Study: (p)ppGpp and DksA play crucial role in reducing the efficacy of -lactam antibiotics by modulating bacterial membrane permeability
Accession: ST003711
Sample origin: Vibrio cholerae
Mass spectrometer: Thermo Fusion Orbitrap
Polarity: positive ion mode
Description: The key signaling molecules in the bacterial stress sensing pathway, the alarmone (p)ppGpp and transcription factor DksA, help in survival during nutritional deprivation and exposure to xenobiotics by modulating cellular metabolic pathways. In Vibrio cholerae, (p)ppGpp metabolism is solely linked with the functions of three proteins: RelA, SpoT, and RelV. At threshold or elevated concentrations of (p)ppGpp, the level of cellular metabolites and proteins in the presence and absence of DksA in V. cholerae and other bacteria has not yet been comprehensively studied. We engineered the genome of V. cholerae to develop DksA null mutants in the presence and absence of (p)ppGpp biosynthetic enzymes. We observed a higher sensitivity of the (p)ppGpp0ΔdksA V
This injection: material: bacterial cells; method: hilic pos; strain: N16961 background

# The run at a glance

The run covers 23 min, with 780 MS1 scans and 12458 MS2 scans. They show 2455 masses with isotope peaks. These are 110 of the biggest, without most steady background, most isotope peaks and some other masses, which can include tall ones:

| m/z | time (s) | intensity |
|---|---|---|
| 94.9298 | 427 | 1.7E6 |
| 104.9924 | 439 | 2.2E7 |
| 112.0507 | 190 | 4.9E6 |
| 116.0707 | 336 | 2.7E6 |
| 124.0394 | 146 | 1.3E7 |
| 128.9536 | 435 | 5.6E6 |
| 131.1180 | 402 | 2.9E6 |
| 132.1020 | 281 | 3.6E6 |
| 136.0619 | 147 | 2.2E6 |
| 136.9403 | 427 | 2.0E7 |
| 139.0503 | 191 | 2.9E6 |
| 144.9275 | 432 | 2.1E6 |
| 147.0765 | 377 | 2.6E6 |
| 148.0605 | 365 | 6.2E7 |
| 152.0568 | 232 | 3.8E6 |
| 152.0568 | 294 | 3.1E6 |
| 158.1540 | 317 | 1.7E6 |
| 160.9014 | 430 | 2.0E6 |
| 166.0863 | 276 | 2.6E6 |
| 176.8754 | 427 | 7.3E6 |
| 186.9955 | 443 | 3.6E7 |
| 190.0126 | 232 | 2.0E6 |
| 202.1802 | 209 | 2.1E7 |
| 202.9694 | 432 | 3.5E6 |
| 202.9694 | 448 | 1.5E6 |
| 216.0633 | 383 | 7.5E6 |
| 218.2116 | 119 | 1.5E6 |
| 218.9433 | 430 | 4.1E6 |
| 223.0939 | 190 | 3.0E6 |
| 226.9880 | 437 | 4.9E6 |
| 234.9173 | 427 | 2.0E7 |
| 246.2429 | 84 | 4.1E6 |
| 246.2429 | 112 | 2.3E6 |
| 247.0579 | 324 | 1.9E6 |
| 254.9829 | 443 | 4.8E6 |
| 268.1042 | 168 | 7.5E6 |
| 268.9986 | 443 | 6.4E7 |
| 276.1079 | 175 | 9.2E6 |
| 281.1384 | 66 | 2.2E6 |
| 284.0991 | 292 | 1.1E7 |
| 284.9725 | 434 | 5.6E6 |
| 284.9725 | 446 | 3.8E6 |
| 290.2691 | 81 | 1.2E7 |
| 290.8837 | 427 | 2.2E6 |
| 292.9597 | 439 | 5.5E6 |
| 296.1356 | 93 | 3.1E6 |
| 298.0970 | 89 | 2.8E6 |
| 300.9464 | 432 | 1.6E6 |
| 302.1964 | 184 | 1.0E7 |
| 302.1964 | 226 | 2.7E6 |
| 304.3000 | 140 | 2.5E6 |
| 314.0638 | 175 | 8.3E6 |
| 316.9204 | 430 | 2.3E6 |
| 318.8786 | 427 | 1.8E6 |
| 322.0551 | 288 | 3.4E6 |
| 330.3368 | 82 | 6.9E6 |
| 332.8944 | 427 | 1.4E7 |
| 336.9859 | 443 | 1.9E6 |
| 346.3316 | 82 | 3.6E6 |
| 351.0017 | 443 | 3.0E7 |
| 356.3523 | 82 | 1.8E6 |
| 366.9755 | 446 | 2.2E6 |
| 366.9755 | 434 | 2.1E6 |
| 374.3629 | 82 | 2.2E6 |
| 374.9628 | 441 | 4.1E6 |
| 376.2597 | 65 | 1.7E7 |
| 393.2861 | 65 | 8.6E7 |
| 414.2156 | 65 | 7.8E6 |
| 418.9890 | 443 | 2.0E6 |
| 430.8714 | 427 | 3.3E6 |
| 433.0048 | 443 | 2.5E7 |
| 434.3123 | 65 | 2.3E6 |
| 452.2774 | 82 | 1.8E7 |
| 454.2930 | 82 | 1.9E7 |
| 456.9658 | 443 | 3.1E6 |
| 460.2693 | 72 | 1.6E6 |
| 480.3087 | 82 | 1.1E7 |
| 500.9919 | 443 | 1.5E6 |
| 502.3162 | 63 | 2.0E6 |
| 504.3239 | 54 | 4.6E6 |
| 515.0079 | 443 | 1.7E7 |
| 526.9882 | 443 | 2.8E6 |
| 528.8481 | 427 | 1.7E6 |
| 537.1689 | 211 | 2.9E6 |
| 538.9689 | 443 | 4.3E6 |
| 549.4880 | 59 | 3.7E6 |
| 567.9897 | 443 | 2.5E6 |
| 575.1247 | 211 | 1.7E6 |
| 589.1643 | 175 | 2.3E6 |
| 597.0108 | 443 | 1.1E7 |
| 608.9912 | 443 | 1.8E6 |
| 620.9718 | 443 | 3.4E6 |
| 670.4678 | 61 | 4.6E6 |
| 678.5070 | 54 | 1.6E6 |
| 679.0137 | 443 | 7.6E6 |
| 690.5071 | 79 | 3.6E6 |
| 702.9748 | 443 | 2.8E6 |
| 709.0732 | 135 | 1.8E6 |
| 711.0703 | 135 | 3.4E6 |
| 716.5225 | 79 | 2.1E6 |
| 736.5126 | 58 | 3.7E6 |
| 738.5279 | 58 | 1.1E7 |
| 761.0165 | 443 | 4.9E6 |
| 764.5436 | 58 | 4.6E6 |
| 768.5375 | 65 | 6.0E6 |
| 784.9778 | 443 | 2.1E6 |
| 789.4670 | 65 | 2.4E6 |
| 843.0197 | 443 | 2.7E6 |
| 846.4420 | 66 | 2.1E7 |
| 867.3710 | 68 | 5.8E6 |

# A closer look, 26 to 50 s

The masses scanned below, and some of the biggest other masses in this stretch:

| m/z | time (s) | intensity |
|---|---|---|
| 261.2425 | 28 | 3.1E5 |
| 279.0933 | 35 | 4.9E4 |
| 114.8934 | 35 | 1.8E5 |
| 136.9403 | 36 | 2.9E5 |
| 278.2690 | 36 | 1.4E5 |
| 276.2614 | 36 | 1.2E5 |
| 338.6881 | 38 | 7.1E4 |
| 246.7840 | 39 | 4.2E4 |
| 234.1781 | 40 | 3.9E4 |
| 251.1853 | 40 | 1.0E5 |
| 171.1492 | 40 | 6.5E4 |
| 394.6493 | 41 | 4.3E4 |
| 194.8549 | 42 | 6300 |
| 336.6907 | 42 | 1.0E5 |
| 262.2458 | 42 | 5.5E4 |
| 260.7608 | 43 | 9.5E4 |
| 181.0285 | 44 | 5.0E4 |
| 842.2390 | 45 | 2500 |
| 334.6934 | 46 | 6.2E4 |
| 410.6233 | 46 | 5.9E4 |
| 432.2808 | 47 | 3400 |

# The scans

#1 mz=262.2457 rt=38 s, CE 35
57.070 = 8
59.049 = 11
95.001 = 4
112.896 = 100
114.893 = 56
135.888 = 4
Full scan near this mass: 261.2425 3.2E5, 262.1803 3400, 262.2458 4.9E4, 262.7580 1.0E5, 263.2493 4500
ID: Ion formula C15H33O3+; adduct and structure open. The selected precursor is its M+1 isotope peak. The spectrum may be mixed.

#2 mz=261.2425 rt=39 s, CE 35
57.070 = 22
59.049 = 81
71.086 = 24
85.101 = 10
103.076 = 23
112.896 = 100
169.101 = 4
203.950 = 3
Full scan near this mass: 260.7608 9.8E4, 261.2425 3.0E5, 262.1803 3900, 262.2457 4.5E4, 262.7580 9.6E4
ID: Likely formula C15H32O3 ([M+H]+, ion C15H33O3+). Estimated probability 0.96.
Peak assignments:
57.070 C4H9+
59.049 C3H7O+
71.086 C5H11+
85.101 C6H13+
103.076 C5H11O2+
Structure candidates for C15H32O3 [M+H]+, most likely first:
1-[2-(2-methoxyethoxy)ethoxy]decane, CCCCCCCCCCOCCOCCOC 45%
something else 55%

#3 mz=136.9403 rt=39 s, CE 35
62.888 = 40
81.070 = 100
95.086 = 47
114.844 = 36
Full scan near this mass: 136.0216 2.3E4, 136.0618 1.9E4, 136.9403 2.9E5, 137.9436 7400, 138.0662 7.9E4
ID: Reads as inorganic or metal-containing ion. This scan alone may not settle the call. Estimated probability 0.78.

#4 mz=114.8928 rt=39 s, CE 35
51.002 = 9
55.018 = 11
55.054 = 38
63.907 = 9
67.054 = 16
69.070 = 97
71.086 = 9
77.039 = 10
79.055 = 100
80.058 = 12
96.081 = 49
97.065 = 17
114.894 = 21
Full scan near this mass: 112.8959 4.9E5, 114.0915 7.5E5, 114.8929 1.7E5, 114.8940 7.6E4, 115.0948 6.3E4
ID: Unassigned.

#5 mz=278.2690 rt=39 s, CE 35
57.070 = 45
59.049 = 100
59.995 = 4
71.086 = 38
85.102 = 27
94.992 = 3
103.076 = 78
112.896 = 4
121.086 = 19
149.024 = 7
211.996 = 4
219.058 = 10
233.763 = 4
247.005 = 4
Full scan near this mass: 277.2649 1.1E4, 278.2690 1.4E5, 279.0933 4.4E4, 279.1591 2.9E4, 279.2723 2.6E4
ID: Tentatively 1-[2-(2-methoxyethoxy)ethoxy]decane, CCCCCCCCCCOCCOCCOC or a related isomer (C15H32O3, [M+NH4]+). Estimated probability 0.52. Likely class: Organooxygen compounds.
Peak assignments:
57.070 C4H9+
59.049 C3H7O+
71.086 C5H11+
85.102 C6H13+
103.076 C5H11O2+
121.086 C5H13O3+

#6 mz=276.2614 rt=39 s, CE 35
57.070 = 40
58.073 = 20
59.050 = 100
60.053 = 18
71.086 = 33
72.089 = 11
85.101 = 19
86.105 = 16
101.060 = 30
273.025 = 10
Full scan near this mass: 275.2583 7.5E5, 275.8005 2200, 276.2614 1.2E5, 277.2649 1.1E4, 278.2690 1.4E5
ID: Likely formula C16H34O3 ([M+H]+, ion C16H35O3+). The selected precursor is its M+1 isotope peak. Estimated probability 0.91.

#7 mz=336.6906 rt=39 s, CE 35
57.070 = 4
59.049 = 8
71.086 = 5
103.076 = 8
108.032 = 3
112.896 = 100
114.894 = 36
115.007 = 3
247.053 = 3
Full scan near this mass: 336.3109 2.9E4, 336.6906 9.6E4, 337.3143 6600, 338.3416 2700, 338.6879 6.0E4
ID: Reads as inorganic or metal-containing ion. Estimated probability 0.80.

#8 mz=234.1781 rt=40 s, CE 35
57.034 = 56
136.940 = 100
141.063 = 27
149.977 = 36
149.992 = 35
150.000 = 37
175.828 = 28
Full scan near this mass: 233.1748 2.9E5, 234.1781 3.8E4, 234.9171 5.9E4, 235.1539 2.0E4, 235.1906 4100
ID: Ion formula C12H25O4+; adduct and structure open. The selected precursor is its M+1 isotope peak. The spectrum may be mixed.

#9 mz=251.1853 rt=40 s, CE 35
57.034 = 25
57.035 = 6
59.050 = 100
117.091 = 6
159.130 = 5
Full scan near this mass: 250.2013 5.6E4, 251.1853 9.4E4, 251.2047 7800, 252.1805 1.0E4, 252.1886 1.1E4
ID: [M+H]+ of C12H26O5; best candidate, uncertain: Tetrapropylene glycol, CC(O)COC(C)COC(C)COC(C)CO. Estimated probability 0.52.
Peak assignments:
57.034 C3H5O+
59.050 C3H7O+
117.091 C6H13O2+
Structure candidates for C12H26O5 [M+H]+, most likely first:
Tetrapropylene glycol, CC(O)COC(C)COC(C)COC(C)CO 52%
CC(O)COC(C)COCC(C)OCC(C)O 6%
1-[2-[2-(2-hydroxypropoxy)propoxy]propoxy]propan-2-ol, CC(O)COCC(C)OCC(C)OCC(C)O 5%
CC(O)COCC(C)OC(C)COCC(C)O 5%
3-[3-[3-(3-hydroxypropoxy)propoxy]propoxy]propan-1-ol, OCCCOCCCOCCCOCCCO 5%
something else 27%

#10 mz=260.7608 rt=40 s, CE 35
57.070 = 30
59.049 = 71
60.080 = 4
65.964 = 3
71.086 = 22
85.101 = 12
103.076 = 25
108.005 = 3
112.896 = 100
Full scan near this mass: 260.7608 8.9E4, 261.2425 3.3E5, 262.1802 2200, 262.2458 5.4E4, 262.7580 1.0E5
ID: Not annotated. The spectrum may be mixed.

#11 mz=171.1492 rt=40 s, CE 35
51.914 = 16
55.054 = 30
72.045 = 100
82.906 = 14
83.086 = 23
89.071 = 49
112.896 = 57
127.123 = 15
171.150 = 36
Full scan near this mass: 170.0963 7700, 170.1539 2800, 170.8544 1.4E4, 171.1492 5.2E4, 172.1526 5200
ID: [M+H]+ of C9H18N2O; best candidate, uncertain: 3-Cyclohexyl-1,1-dimethylurea, CN(C)C(=O)NC1CCCCC1. Estimated probability 0.59.
Peak assignments:
55.054 C4H7+
72.045 C3H6NO+ (C6H13N lost)
83.086 C6H11+ (C3H8N2O lost)
89.071 C3H9N2O+ (C6H10 lost)
127.123 C7H15N2+ (C2H4O lost)
171.150 precursor
Structure candidates for C9H18N2O [M+H]+, most likely first:
3-Cyclohexyl-1,1-dimethylurea, CN(C)C(=O)NC1CCCCC1 59%
N,N,4,4,6-pentamethyl-5,6-dihydro-1,3-oxazin-2-amine, CC1CC(C)(C)N=C(N(C)C)O1 5%
something else 36%

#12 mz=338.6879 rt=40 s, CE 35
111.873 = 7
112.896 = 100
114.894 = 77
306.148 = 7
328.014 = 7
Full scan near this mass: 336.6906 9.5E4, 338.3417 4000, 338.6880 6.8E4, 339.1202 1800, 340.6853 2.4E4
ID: Reads as inorganic or metal-containing ion. Estimated probability 0.65.

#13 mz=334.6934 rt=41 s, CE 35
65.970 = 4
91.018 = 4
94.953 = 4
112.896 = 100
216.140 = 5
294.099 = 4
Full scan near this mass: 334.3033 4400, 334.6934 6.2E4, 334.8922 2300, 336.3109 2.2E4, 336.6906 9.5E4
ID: Reads as inorganic or metal-containing ion. Estimated probability 0.65.

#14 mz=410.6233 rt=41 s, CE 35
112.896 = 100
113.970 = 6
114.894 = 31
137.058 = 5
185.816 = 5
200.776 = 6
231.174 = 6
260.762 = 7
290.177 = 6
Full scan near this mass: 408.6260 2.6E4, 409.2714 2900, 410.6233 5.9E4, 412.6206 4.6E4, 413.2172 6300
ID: Reads as inorganic or metal-containing ion. This scan alone may not settle the call. Estimated probability 0.78.

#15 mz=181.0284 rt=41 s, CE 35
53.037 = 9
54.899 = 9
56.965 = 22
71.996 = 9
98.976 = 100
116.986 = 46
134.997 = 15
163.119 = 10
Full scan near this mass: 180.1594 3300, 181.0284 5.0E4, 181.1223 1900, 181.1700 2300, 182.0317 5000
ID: Reads as inorganic or metal-containing ion. Estimated probability 0.80.

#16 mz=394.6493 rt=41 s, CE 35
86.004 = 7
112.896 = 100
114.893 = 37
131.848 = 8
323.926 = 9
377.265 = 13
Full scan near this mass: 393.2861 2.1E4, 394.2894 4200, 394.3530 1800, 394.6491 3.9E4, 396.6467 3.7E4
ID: Reads as inorganic or metal-containing ion. This scan alone may not settle the call. Estimated probability 0.78.

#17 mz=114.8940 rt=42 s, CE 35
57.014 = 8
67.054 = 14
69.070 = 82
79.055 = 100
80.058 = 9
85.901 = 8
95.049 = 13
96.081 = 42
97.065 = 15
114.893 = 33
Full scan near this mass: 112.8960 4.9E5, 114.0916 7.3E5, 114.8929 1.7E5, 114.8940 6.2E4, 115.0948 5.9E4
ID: Unassigned.

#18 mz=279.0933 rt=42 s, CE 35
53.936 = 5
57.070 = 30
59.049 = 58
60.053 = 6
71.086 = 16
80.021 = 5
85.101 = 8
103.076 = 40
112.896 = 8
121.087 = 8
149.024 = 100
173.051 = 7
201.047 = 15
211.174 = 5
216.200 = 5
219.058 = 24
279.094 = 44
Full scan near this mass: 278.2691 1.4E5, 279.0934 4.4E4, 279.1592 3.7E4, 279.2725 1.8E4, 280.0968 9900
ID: Tentative composition C18H16OP+. Some main peaks are unassigned, so the spectrum may be mixed. The spectrum may be mixed.

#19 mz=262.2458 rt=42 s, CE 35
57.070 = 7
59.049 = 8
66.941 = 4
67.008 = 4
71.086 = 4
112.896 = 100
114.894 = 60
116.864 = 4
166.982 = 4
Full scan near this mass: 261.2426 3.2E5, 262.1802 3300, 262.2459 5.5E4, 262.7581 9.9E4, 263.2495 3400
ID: Ion formula C15H33O3+; adduct and structure open. The selected precursor is its M+1 isotope peak. The spectrum may be mixed.

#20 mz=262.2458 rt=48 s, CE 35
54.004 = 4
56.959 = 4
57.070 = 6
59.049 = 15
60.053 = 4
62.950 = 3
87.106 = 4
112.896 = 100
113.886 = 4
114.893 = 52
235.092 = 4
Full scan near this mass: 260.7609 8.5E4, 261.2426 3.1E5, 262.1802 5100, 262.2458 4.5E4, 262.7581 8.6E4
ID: Ion formula C15H33O3+; adduct and structure open. The selected precursor is its M+1 isotope peak. The spectrum may be mixed.

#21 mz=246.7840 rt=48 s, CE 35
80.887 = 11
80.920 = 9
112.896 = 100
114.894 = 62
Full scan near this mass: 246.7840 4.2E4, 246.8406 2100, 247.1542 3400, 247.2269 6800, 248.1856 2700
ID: Reads as inorganic or metal-containing ion. Estimated probability 0.65.

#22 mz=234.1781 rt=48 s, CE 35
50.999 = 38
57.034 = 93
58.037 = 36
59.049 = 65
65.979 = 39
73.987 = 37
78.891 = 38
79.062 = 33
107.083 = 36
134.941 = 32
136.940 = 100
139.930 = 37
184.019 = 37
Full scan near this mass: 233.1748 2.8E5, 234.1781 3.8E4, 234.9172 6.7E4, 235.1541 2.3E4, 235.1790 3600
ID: Ion formula C12H25O4+; adduct and structure open. The selected precursor is its M+1 isotope peak. The spectrum may be mixed.

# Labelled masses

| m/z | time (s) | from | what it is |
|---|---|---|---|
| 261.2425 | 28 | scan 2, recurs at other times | probably C15H32O3 [M+H]+ (perhaps background, or a peak's tail) |
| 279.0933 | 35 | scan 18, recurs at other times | tentatively C18H16OP+ (the spectrum may be mixed) (perhaps background, or a peak's tail) |
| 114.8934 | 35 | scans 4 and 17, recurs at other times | no label (perhaps background, or a peak's tail) |
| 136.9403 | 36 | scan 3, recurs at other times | probably an inorganic or metal-containing ion (perhaps background, or a peak's tail) |
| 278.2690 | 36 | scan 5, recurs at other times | tentatively 1-[2-(2-methoxyethoxy)ethoxy]decane or an isomer, C15H32O3 [M+NH4]+, usually a lab contaminant (perhaps background, or a peak's tail) |
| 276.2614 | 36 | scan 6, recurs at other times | perhaps an isotope peak of C16H35O3+ (perhaps background, or a peak's tail) |
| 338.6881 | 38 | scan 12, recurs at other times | probably an inorganic or metal-containing ion (perhaps background, or a peak's tail) |
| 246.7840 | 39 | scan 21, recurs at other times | probably an inorganic or metal-containing ion (perhaps background, or a peak's tail) |
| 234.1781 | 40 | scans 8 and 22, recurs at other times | perhaps an isotope peak of C12H25O4+ (perhaps background, or a peak's tail) |
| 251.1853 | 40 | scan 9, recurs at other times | tentatively Tetrapropylene glycol, C12H26O5 [M+H]+, usually a lab contaminant (perhaps background, or a peak's tail) |
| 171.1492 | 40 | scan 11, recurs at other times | tentatively 3-Cyclohexyl-1,1-dimethylurea, C9H18N2O [M+H]+ (perhaps background, or a peak's tail) |
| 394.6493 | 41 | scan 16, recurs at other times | probably an inorganic or metal-containing ion (perhaps background, or a peak's tail) |
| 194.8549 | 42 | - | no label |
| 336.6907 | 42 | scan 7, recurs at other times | probably an inorganic or metal-containing ion (perhaps background, or a peak's tail) |
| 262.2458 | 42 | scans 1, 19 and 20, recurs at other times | perhaps an isotope peak of C15H33O3+ (perhaps background, or a peak's tail) |
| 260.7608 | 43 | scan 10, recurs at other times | no label (perhaps background, or a peak's tail) |
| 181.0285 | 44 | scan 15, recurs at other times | probably an inorganic or metal-containing ion (perhaps background, or a peak's tail) |
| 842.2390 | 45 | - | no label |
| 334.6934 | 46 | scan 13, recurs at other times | probably an inorganic or metal-containing ion (perhaps background, or a peak's tail) |
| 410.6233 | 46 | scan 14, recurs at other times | probably an inorganic or metal-containing ion (perhaps background, or a peak's tail) |
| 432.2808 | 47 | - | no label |